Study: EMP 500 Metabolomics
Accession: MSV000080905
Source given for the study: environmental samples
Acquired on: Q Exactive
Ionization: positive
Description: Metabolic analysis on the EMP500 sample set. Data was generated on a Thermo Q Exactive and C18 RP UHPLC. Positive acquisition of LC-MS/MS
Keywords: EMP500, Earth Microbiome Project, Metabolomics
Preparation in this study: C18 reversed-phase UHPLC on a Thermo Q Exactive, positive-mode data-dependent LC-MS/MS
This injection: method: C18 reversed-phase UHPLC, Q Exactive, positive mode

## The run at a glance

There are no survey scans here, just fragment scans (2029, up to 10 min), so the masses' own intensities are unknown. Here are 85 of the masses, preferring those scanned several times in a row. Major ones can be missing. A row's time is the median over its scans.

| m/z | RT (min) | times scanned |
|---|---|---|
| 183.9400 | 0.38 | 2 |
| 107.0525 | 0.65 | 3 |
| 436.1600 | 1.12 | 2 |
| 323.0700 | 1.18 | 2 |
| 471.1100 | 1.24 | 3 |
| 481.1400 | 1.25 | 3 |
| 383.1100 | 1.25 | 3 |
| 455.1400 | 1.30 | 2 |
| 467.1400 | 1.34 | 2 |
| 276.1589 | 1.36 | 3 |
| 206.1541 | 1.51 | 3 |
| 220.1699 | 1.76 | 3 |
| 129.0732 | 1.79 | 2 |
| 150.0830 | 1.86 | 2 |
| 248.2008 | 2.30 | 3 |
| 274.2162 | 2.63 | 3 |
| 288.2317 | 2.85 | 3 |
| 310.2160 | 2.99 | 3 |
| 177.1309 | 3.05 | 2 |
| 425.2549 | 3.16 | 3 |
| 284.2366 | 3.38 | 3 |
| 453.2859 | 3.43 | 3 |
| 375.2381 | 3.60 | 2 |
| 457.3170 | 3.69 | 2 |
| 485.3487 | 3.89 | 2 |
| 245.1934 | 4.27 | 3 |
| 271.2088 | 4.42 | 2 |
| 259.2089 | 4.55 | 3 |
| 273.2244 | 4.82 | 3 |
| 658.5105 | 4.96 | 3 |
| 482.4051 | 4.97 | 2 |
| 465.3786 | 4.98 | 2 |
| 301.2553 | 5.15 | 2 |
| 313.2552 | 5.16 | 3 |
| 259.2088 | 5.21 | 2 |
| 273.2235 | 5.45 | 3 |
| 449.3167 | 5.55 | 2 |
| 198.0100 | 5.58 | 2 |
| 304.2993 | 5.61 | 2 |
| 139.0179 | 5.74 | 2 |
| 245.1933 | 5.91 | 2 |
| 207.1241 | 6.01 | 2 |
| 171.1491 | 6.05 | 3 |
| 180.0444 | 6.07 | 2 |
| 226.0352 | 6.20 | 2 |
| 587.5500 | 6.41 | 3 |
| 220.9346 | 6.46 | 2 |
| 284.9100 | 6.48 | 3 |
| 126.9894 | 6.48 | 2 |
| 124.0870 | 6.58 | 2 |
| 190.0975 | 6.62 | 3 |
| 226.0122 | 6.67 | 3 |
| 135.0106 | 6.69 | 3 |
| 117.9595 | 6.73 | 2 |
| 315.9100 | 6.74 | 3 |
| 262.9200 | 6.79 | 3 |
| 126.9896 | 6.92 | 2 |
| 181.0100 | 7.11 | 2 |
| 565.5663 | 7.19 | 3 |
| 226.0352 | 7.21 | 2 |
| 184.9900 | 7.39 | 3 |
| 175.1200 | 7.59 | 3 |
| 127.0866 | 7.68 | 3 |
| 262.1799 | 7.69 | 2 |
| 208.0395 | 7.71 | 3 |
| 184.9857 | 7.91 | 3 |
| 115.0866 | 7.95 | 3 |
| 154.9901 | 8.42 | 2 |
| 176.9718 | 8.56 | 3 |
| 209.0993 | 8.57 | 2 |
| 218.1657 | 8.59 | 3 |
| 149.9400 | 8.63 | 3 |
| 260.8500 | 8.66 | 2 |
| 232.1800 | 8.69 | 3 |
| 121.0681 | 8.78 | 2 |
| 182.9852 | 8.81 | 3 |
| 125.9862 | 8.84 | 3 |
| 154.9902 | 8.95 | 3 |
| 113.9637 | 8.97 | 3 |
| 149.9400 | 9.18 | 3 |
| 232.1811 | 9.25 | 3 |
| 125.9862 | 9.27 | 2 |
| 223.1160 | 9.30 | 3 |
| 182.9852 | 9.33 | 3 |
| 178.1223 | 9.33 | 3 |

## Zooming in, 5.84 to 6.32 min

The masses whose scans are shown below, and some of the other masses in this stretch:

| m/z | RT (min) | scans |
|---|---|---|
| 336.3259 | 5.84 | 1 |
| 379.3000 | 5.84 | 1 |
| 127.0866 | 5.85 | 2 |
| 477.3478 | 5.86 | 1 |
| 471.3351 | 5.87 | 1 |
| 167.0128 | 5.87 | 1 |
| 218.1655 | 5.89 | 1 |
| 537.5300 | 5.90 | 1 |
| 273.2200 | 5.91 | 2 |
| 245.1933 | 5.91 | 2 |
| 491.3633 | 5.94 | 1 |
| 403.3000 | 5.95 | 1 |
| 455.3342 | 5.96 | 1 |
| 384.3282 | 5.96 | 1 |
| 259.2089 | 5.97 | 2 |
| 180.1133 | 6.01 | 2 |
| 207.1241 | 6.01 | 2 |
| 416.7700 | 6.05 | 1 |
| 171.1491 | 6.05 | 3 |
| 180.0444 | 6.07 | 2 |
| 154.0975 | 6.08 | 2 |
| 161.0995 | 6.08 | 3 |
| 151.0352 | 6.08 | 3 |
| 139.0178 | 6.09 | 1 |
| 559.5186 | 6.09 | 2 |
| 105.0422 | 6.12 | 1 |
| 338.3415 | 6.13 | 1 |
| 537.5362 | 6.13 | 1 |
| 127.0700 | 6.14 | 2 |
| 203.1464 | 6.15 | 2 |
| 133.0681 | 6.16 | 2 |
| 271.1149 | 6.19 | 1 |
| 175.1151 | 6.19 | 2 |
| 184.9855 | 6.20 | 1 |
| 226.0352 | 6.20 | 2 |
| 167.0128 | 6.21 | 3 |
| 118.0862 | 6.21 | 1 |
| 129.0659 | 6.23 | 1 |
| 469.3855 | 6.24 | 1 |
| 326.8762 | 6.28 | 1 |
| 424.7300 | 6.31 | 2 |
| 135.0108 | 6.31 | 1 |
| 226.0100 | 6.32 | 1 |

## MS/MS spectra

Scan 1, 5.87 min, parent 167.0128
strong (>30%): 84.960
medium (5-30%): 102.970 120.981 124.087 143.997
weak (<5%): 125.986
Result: Likely calcium adduct ion: CaC5H7N2O2+. Confidence 0.89.

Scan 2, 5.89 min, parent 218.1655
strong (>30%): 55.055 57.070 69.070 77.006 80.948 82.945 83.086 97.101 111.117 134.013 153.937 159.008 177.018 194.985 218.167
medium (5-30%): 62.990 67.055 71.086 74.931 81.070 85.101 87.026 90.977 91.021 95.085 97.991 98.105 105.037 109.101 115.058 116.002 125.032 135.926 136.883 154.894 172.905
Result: Tentative composition C12H25OS+. The selected precursor is its M+1 isotope peak.

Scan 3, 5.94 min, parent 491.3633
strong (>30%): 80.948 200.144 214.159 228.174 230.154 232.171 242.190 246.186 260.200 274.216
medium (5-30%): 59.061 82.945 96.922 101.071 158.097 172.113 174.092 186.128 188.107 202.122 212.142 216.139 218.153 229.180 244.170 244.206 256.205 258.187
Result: Possibly a dimer of the ion at 246.186. Fragments with one fitting formula: 172.113 C12H14N+, 158.097 C11H12N+, 101.071 C4H9N2O+, 59.061 C2H7N2+.

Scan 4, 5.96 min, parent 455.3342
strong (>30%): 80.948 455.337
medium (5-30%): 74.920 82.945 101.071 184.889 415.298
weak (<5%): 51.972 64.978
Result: Ion formula C24H48NaO6+; adduct and structure open. Another ion of the same compound would help confirm this. Much of the strong signal is not assigned to this ion.

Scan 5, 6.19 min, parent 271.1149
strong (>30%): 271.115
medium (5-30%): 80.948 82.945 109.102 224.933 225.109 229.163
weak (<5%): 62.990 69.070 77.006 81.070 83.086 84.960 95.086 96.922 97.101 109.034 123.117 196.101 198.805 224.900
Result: Likely inorganic or metal-containing ion. A better scan would help confirm this. Confidence 0.78.

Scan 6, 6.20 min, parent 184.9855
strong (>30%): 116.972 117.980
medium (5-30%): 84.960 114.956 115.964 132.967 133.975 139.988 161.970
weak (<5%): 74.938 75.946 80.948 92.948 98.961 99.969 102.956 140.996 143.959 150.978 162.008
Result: Likely inorganic or metal-containing ion. Confidence 0.80.

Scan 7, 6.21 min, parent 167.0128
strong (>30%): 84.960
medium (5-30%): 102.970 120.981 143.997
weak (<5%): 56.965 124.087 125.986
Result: Likely inorganic or metal-containing ion. Confidence 0.80.

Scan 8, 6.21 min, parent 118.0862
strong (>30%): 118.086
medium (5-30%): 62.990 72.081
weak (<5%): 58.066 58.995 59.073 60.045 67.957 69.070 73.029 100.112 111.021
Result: Ion formula C5H12NO2+; adduct and structure open.

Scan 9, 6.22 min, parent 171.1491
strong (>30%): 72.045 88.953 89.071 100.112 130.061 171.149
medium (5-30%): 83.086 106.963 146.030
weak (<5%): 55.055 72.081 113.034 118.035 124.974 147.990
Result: Likely formula C9H18N2O ([M+H]+, ion C9H19N2O+).

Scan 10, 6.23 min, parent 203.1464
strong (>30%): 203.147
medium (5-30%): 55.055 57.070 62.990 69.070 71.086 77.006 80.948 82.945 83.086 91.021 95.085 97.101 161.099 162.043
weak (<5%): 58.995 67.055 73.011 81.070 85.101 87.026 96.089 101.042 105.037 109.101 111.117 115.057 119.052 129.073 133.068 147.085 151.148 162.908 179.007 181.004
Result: Likely formula C11H22OS ([M+H]+, ion C11H23OS+). Confidence 0.75.
Assigned peaks:
- 55.055: C4H7+
- 57.070: C4H9+
- 62.990: CH3OS+
- 67.055: C5H7+
- 69.070: C5H9+
- 71.086: C5H11+
- 73.011: C3H5S+
- 77.006: C2H5OS+
- 81.070: C6H9+
- 83.086: C6H11+
- 85.101: C6H13+
- 87.026: C4H7S+
- 91.021: C3H7OS+
- 95.085: C7H11+
- 97.101: C7H13+
- 101.042: C5H9S+
- 105.037: C4H9OS+ (C7H14 lost)
- 109.101: C8H13+
- 111.117: C8H15+ (C3H8OS lost)
- 115.057: C6H11S+ (C5H12O lost)
- 119.052: C5H11OS+ (C6H12 lost)
- 129.073: C7H13S+ (C4H10O lost)
- 133.068: C6H13OS+ (C5H10 lost)
- 161.099: C8H17OS+ (C3H6 lost)
- 203.147: C11H23OS+ (precursor)

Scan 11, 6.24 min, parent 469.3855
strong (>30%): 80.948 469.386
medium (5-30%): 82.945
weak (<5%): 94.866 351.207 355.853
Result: Tentative composition C26H54NaO5+. Another ion of the same compound would help confirm this.

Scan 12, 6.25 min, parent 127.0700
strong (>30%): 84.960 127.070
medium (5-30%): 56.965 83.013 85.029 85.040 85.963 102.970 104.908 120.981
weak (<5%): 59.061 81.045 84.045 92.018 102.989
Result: Unassigned.

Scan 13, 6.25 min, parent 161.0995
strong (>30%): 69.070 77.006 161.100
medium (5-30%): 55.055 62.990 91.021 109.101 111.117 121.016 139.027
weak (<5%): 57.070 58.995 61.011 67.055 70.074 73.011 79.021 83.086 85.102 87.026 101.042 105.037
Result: Likely formula C8H16OS ([M+H]+, ion C8H17OS+). Confidence 0.85.
Chance of each structure for C8H16OS [M+H]+:
- 1-sulfinyloctane, CCCCCCCC=S=O, p=0.22
- 3-butyl-1-oxido-2,3,4,5-tetrahydrothiophen-1-ium, CCCCC1CC[S+]([O-])C1, p=0.04
- 2,4,6-trimethylthiane 1-oxide, CC1CC(C)S(=O)C(C)C1, p=0.04
- other, p=0.70
Assigned peaks:
- 55.055: C4H7+
- 57.070: C4H9+
- 62.990: CH3OS+ (C7H14 lost)
- 67.055: C5H7+
- 69.070: C5H9+ (C3H8OS lost)
- 73.011: C3H5S+ (C5H12O lost)
- 77.006: C2H5OS+ (C6H12 lost)
- 79.021: C2H7OS+ (C6H10 lost)
- 83.086: C6H11+ (C2H6OS lost)
- 87.026: C4H7S+ (C4H10O lost)
- 91.021: C3H7OS+ (C5H10 lost)
- 101.042: C5H9S+ (C3H8O lost)
- 105.037: C4H9OS+ (C4H8 lost)
- 109.101: C8H13+
- 111.117: C8H15+ (H2OS lost)
- 161.100: C8H17OS+ (precursor)

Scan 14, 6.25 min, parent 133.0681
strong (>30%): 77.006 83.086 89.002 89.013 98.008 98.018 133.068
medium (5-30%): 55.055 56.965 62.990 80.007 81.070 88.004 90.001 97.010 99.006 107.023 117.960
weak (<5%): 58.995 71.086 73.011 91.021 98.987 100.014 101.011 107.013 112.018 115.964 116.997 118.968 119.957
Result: Likely formula C6H12OS ([M+H]+, ion C6H13OS+).

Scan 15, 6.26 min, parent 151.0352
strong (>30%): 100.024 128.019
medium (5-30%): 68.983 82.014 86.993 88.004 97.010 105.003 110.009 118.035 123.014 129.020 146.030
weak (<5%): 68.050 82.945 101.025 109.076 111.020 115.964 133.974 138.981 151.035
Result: Likely magnesium adduct ion: MgC5H7N2O2+. Confidence 0.81.

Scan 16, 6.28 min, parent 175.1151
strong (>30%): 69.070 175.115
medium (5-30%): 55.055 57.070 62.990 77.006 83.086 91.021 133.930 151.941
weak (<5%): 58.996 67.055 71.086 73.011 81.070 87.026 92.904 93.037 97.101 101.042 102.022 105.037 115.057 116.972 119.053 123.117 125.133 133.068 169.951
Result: Likely formula C9H18OS ([M+H]+, ion C9H19OS+). Confidence 0.78.
Assigned peaks:
- 55.055: C4H7+
- 57.070: C4H9+
- 58.996: C2H3S+
- 62.990: CH3OS+
- 69.070: C5H9+
- 71.086: C5H11+
- 73.011: C3H5S+
- 77.006: C2H5OS+ (C7H14 lost)
- 81.070: C6H9+
- 83.086: C6H11+ (C3H8OS lost)
- 87.026: C4H7S+ (C5H12O lost)
- 91.021: C3H7OS+ (C6H12 lost)
- 97.101: C7H13+ (C2H6OS lost)
- 101.042: C5H9S+ (C4H10O lost)
- 105.037: C4H9OS+ (C5H10 lost)
- 119.053: C5H11OS+ (C4H8 lost)
- 123.117: C9H15+
- 125.133: C9H17+ (H2OS lost)
- 133.068: C6H13OS+ (C3H6 lost)
- 175.115: C9H19OS+ (precursor)

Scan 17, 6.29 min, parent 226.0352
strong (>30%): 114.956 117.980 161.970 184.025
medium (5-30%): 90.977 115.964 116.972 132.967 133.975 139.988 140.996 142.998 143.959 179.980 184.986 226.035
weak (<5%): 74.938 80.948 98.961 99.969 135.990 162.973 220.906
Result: Likely inorganic or metal-containing ion. A better scan would help confirm this. Confidence 0.78.

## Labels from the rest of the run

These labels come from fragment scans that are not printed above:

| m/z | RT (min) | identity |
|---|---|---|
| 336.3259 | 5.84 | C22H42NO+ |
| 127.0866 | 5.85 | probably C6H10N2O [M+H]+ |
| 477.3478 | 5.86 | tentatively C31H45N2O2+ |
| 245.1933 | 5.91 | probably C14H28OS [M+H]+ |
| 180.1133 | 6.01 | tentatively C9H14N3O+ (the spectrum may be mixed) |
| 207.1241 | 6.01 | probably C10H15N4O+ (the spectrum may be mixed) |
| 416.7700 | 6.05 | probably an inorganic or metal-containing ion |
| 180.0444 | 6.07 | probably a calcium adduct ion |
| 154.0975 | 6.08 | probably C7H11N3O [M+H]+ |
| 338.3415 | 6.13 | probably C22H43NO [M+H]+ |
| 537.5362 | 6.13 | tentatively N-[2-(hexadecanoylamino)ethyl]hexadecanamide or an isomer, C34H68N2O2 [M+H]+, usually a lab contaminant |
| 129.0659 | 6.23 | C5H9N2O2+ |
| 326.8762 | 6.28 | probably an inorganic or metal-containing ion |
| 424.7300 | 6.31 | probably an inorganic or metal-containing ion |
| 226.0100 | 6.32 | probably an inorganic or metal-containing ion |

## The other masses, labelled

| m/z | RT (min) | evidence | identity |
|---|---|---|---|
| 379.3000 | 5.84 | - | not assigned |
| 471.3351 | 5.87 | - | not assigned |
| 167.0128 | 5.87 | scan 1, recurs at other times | probably a calcium adduct ion (perhaps background, or a peak's tail) |
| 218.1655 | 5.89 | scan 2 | perhaps an isotope peak of C12H25OS+ |
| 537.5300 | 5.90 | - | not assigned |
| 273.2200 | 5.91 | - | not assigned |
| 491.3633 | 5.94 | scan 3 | not assigned |
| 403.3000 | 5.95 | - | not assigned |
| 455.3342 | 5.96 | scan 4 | probably C24H48NaO6+ (the spectrum may be mixed) |
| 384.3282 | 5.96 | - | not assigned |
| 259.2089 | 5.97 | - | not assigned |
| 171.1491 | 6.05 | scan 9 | probably C9H18N2O [M+H]+ |
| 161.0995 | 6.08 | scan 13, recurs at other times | probably C8H16OS [M+H]+ (perhaps background, or a peak's tail) |
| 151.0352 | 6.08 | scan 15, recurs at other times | probably a magnesium adduct ion (perhaps background, or a peak's tail) |
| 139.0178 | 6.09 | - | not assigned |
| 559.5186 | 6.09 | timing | probably [M+Na]+ of the molecule that gives 537.5362 (tentatively N-[2-(hexadecanoylamino)ethyl]hexadecanamide or an isomer), usually a lab contaminant |
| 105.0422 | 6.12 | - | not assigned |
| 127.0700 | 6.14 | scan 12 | not assigned |
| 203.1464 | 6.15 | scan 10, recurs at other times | probably C11H22OS [M+H]+ (perhaps background, or a peak's tail) |
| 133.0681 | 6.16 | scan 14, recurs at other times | probably C6H12OS [M+H]+ (perhaps background, or a peak's tail) |
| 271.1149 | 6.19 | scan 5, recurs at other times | probably an inorganic or metal-containing ion (perhaps background, or a peak's tail) |
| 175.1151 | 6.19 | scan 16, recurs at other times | probably C9H18OS [M+H]+ (perhaps background, or a peak's tail) |
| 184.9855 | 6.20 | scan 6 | probably an inorganic or metal-containing ion |
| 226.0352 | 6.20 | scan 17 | probably an inorganic or metal-containing ion |
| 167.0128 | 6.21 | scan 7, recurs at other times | probably an inorganic or metal-containing ion (perhaps background, or a peak's tail) |
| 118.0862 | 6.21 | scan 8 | probably C5H12NO2+ |
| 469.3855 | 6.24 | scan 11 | tentatively C26H54NaO5+ |
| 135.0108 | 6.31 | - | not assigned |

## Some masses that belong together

- At 6.13 min, 2 masses probably come from one molecule, tentatively N-[2-(hexadecanoylamino)ethyl]hexadecanamide or an isomer (C34H68N2O2), usually a lab contaminant: 537.5362 [M+H]+ and 559.5186 [M+Na]+.